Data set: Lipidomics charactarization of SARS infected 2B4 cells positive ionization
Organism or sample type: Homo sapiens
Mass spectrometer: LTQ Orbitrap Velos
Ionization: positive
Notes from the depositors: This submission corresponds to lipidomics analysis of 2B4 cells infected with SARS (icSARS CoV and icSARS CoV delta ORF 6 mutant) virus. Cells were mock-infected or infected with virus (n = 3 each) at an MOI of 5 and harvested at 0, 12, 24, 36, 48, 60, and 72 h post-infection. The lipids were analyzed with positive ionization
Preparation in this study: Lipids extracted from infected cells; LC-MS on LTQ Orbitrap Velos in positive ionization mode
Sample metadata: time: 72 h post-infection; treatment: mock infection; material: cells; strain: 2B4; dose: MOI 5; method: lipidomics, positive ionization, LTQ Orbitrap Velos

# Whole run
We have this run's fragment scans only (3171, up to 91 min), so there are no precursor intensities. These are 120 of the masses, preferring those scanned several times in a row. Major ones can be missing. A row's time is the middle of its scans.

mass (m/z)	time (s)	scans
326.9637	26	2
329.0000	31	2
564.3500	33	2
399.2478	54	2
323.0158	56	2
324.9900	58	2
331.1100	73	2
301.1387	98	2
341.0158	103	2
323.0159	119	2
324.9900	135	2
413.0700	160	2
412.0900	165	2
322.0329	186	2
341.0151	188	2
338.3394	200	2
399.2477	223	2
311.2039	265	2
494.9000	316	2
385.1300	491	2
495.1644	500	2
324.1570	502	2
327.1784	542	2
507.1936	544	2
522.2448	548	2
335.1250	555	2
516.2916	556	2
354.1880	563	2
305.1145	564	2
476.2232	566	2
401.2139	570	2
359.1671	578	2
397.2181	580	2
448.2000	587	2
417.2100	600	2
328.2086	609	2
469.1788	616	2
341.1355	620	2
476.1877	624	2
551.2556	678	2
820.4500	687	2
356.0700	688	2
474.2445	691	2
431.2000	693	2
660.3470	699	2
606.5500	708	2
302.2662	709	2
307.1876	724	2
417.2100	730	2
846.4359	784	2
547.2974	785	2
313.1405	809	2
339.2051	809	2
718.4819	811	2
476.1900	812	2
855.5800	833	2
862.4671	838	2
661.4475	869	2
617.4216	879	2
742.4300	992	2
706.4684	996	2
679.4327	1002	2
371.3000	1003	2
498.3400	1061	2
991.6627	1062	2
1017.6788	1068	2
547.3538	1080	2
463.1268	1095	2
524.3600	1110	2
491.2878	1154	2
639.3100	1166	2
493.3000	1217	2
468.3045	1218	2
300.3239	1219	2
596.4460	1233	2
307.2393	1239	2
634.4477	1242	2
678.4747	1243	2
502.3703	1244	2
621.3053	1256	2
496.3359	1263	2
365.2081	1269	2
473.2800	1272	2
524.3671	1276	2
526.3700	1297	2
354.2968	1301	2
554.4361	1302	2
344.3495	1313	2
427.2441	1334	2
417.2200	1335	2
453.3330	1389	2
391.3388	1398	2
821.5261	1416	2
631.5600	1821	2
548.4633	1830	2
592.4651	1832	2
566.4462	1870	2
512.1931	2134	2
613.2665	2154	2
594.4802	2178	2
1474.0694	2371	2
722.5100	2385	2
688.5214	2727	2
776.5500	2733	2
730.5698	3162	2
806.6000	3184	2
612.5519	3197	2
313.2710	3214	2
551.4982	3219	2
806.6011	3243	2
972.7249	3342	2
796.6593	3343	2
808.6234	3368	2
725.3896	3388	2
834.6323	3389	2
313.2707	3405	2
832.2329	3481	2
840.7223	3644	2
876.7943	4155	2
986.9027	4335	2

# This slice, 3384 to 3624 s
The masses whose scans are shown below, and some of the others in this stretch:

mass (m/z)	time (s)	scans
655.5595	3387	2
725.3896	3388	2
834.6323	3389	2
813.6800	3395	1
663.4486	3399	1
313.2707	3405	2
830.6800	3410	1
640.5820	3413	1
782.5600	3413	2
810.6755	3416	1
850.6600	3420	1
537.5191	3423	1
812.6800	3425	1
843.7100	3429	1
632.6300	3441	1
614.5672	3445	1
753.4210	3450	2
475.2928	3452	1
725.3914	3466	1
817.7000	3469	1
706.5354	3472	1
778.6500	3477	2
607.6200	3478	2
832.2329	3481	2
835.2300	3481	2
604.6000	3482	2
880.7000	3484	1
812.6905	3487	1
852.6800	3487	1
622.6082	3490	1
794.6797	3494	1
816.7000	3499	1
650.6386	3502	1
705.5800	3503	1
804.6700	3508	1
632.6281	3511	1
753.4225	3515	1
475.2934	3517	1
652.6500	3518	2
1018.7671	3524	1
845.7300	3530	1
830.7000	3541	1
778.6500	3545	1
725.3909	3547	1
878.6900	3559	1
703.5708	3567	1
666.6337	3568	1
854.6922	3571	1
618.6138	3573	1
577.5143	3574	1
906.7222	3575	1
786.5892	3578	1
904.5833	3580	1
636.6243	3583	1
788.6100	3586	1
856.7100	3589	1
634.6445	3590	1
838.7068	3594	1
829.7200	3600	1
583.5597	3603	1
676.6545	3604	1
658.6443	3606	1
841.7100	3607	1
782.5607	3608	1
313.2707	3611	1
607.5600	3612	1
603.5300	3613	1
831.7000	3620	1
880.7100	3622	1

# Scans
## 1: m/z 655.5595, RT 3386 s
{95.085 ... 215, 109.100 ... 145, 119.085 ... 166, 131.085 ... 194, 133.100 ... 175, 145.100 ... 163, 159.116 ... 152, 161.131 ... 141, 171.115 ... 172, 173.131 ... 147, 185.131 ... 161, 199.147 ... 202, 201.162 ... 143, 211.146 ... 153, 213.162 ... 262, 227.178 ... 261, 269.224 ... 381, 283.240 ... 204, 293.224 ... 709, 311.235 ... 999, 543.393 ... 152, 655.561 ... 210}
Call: Ion formula C43H75O4+; adduct and structure open. Likely class: Glycerolipids.

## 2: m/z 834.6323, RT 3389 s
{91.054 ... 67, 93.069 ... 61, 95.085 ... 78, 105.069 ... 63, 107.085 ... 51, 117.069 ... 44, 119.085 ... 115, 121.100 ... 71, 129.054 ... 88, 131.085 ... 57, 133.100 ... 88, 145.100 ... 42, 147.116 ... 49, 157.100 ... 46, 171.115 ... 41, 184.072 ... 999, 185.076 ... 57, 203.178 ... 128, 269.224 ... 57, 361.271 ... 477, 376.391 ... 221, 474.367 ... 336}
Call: Ion formula C49H89NO7P+; adduct and structure open. Likely class: Glycerophospholipids.

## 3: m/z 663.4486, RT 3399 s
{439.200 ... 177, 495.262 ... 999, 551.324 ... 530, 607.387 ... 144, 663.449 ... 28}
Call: [M+H]+, C42H63O4P, CC(C)(C)c1ccc(OP(=O)(Oc2ccc(C(C)(C)C)cc2C(C)(C)C)Oc2ccc(C(C)(C)C)cc2C(C)(C)C)c(C(C)(C)C)c1, Tris(2,4-di-tert-butylphenyl)phosphate [level 2]. Belongs to Organic acids and derivatives > Organic phosphoric acids and derivatives.

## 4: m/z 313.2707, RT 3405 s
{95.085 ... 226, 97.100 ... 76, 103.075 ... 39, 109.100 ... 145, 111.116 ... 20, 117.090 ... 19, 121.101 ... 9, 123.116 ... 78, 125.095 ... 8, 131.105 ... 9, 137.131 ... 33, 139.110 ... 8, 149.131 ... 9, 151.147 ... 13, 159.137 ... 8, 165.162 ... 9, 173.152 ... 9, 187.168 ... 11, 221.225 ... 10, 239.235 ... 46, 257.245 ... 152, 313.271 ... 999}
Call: Ion formula C19H37O3+; adduct and structure open. Likely class: Glycerolipids.

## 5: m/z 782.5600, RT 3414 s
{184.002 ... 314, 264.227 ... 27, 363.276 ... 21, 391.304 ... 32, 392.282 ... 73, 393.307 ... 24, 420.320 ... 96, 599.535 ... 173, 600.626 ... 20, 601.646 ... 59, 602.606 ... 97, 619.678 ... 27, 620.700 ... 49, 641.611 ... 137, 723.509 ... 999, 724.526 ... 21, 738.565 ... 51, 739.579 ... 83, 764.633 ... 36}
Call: Best ion formula, uncertain: C42H82NNaO8P+. A better scan would help confirm this. Some main peaks are unassigned, so the spectrum may be mixed.

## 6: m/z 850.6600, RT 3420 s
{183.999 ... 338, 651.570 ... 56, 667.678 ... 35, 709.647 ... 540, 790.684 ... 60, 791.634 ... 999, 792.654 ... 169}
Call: Best ion formula, uncertain: C50H93NO7P+. A better scan would help confirm this.

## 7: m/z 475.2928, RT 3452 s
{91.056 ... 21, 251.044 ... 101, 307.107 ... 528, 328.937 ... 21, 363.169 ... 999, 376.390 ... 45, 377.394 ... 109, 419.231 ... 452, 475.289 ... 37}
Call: Likely formula C28H43O4P ([M+H]+, ion C28H44O4P+). Likely class: Organic phosphoric acids and derivatives.
Chance of each structure for C28H43O4P [M+H]+: bis(2,4-ditert-butylphenyl) hydrogen phosphate, CC(C)(C)c1ccc(OP(=O)(O)Oc2ccc(C(C)(C)C)cc2C(C)(C)C)c(C(C)(C)C)c1, p=0.35; something else, p=0.65

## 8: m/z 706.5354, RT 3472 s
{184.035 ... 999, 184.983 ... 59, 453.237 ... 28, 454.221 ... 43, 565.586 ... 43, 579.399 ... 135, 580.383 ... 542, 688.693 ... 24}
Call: Ranked ion formulas (unconfirmed): C38H77NO8P+ 0.08.

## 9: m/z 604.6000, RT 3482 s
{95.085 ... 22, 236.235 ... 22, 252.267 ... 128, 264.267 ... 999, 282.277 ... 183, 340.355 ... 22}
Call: ceramide; Cer 18:1;O2/22:0; C40H79NO3; [M+H-H2O]+.

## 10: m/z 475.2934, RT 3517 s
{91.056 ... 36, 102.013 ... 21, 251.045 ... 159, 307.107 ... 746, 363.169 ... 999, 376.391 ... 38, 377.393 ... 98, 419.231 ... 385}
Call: Likely formula C28H43O4P ([M+H]+, ion C28H44O4P+). Likely class: Organic phosphoric acids and derivatives.
Chance of each structure for C28H43O4P [M+H]+: bis(2,4-ditert-butylphenyl) hydrogen phosphate, CC(C)(C)c1ccc(OP(=O)(O)Oc2ccc(C(C)(C)C)cc2C(C)(C)C)c(C(C)(C)C)c1, p=0.35; something else, p=0.65

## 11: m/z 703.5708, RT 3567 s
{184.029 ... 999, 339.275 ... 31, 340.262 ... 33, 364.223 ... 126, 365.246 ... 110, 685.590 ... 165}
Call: Ranked ion formulas (unconfirmed): C39H80N2O6P+ 0.17.

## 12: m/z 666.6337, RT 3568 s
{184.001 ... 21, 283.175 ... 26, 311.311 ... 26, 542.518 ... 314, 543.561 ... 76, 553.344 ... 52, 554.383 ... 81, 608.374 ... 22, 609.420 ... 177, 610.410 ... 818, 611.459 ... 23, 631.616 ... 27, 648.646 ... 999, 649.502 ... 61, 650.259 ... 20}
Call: Best ion formula, uncertain: C42H84NO4+. A better scan would help confirm this. Some main peaks are unassigned, so the spectrum may be mixed.

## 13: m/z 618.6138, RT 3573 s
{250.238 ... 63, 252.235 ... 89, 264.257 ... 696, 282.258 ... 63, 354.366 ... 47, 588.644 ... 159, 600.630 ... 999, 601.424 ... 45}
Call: Ion formula C41H80NO2+; adduct and structure open. A better scan would help confirm this. Some main peaks are unassigned, so the spectrum may be mixed.

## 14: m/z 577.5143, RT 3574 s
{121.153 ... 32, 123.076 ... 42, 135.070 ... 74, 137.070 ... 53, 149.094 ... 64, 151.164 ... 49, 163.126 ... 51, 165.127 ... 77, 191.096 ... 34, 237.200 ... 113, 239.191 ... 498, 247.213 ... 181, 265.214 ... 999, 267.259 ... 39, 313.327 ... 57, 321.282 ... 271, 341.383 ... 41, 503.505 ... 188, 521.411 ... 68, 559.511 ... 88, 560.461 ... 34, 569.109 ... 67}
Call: Best ion formula, uncertain: C37H69O4+.

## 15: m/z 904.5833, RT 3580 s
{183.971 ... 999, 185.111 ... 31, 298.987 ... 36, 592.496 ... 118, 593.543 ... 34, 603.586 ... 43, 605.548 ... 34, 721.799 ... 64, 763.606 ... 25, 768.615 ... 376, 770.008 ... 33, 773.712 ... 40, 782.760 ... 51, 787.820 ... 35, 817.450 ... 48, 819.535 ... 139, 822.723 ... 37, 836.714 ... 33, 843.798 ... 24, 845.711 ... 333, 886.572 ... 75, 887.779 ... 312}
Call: Best ion formula, uncertain: C47H87NO13P+.

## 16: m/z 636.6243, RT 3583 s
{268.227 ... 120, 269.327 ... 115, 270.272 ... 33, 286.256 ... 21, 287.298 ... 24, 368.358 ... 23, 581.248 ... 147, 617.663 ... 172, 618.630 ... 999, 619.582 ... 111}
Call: Best ion formula, uncertain: C41H82NO3+.

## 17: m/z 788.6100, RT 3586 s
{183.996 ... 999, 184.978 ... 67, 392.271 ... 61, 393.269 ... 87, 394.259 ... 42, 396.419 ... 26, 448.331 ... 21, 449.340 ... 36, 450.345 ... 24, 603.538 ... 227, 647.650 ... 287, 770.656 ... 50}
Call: Best ion formula, uncertain: C44H87NO8P+. A better scan would help confirm this.

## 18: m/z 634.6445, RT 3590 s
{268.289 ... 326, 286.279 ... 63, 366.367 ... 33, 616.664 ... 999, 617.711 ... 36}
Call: Best ion formula, uncertain: C42H84NO2+. Some main peaks are unassigned, so the spectrum may be mixed.

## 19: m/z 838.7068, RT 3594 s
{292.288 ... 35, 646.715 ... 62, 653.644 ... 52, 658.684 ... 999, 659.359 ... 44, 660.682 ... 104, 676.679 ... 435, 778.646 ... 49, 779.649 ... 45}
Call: Likely formula C50H95NO8 ([M+H]+, ion C50H96NO8+). Likely class: Sphingolipids. A better scan would help confirm this.

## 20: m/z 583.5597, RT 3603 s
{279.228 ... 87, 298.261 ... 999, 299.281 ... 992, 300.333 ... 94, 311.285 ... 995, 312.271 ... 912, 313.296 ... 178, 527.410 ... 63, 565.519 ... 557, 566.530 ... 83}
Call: Best ion formula, uncertain: C37H75O4+. A better scan would help confirm this.

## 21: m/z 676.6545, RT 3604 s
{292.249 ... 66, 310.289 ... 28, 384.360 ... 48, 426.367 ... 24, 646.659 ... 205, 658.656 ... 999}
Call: Best ion formula, uncertain: C44H86NO3+.

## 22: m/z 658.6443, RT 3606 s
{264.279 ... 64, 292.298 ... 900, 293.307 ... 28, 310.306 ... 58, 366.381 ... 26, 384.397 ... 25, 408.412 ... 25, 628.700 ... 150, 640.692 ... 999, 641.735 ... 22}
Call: Best ion formula, uncertain: C44H84NO2+. A better scan would help confirm this. Some main peaks are unassigned, so the spectrum may be mixed.

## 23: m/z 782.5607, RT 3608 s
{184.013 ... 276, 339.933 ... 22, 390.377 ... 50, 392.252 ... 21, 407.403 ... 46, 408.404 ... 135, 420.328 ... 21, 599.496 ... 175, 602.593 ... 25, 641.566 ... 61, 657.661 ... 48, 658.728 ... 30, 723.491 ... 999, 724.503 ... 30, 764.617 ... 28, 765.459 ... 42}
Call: Probably PC O-34:2;O, C42H82NO8P, as [M+Na]+. A better scan would help confirm this.

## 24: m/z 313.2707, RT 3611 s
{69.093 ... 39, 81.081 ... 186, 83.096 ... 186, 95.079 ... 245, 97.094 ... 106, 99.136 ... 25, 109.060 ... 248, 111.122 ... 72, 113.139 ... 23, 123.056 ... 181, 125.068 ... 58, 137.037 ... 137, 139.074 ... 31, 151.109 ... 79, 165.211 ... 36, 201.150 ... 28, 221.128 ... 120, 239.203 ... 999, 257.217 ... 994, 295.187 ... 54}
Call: Best ion formula, uncertain: C19H37O3+. A better scan would help confirm this. Some main peaks are unassigned, so the spectrum may be mixed.

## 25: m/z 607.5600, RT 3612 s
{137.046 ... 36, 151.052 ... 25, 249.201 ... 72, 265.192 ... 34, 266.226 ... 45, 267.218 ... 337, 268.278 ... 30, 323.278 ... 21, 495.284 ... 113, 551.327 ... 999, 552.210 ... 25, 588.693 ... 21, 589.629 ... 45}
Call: Ion formula C39H75O4+; adduct and structure open. A better scan would help confirm this.

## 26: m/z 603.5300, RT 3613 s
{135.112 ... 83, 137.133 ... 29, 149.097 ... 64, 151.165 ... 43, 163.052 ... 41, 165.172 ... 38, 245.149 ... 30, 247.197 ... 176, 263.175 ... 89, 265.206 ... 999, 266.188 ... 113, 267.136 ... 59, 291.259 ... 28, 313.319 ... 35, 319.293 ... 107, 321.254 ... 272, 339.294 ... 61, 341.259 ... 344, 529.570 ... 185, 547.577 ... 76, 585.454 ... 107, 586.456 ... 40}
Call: Best ion formula, uncertain: C39H71O4+.

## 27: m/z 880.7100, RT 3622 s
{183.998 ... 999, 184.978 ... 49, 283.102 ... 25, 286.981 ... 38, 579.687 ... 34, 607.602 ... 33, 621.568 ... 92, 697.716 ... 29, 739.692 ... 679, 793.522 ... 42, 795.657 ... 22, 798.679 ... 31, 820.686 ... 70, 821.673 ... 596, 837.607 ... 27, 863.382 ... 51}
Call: Best ion formula, uncertain: C52H99NO7P+. A better scan would help confirm this.

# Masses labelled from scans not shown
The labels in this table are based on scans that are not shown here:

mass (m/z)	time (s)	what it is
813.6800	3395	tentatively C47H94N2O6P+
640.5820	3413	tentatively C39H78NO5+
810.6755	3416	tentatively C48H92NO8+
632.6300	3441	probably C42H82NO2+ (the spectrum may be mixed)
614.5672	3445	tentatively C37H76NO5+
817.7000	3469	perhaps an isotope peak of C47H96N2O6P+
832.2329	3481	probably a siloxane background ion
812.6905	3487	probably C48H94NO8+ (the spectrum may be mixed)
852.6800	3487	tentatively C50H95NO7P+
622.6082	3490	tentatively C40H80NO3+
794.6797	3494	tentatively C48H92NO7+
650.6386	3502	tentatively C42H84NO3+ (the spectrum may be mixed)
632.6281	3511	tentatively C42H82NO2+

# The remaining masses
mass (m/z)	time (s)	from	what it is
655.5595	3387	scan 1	C43H75O4+
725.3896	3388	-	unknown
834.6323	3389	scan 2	C49H89NO7P+
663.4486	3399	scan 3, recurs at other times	putatively Tris(2,4-di-tert-butylphenyl)phosphate, C42H63O4P [M+H]+, usually a lab contaminant (perhaps background, or a peak's tail)
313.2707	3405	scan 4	C19H37O3+
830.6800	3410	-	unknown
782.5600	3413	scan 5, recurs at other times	tentatively C42H82NNaO8P+ (the spectrum may be mixed) (perhaps background, or a peak's tail)
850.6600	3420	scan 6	tentatively C50H93NO7P+
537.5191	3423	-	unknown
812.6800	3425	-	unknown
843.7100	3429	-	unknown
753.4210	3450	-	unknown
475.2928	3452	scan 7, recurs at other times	probably C28H43O4P [M+H]+ (perhaps background, or a peak's tail)
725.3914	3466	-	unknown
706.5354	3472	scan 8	unknown
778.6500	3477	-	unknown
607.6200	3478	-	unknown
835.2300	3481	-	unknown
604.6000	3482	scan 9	Cer 18:1;O2/22:0, C40H79NO3 [M+H-H2O]+
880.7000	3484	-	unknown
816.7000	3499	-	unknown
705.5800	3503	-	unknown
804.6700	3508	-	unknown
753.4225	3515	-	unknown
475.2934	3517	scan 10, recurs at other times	probably C28H43O4P [M+H]+ (perhaps background, or a peak's tail)
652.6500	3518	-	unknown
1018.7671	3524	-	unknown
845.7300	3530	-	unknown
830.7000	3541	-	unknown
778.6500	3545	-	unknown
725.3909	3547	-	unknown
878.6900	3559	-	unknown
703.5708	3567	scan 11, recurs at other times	unknown (perhaps background, or a peak's tail)
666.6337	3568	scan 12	tentatively C42H84NO4+ (the spectrum may be mixed)
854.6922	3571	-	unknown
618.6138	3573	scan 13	probably C41H80NO2+ (the spectrum may be mixed)
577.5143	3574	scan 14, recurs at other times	tentatively C37H69O4+ (perhaps background, or a peak's tail)
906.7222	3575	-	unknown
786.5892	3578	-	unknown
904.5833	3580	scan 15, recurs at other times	tentatively C47H87NO13P+ (perhaps background, or a peak's tail)
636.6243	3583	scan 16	tentatively C41H82NO3+
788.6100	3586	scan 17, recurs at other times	tentatively C44H87NO8P+ (perhaps background, or a peak's tail)
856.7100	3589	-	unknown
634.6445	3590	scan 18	tentatively C42H84NO2+ (the spectrum may be mixed)
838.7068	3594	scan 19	probably C50H95NO8 [M+H]+
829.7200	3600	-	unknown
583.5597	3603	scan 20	tentatively C37H75O4+
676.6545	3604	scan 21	tentatively C44H86NO3+
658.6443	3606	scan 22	tentatively C44H84NO2+ (the spectrum may be mixed)
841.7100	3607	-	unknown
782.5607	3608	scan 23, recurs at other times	likely PC O-34:2;O, C42H82NO8P [M+Na]+ (perhaps background, or a peak's tail)
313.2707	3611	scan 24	tentatively C19H37O3+ (the spectrum may be mixed)
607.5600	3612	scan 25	probably C39H75O4+
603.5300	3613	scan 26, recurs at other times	tentatively C39H71O4+ (perhaps background, or a peak's tail)
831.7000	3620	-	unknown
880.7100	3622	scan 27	tentatively C52H99NO7P+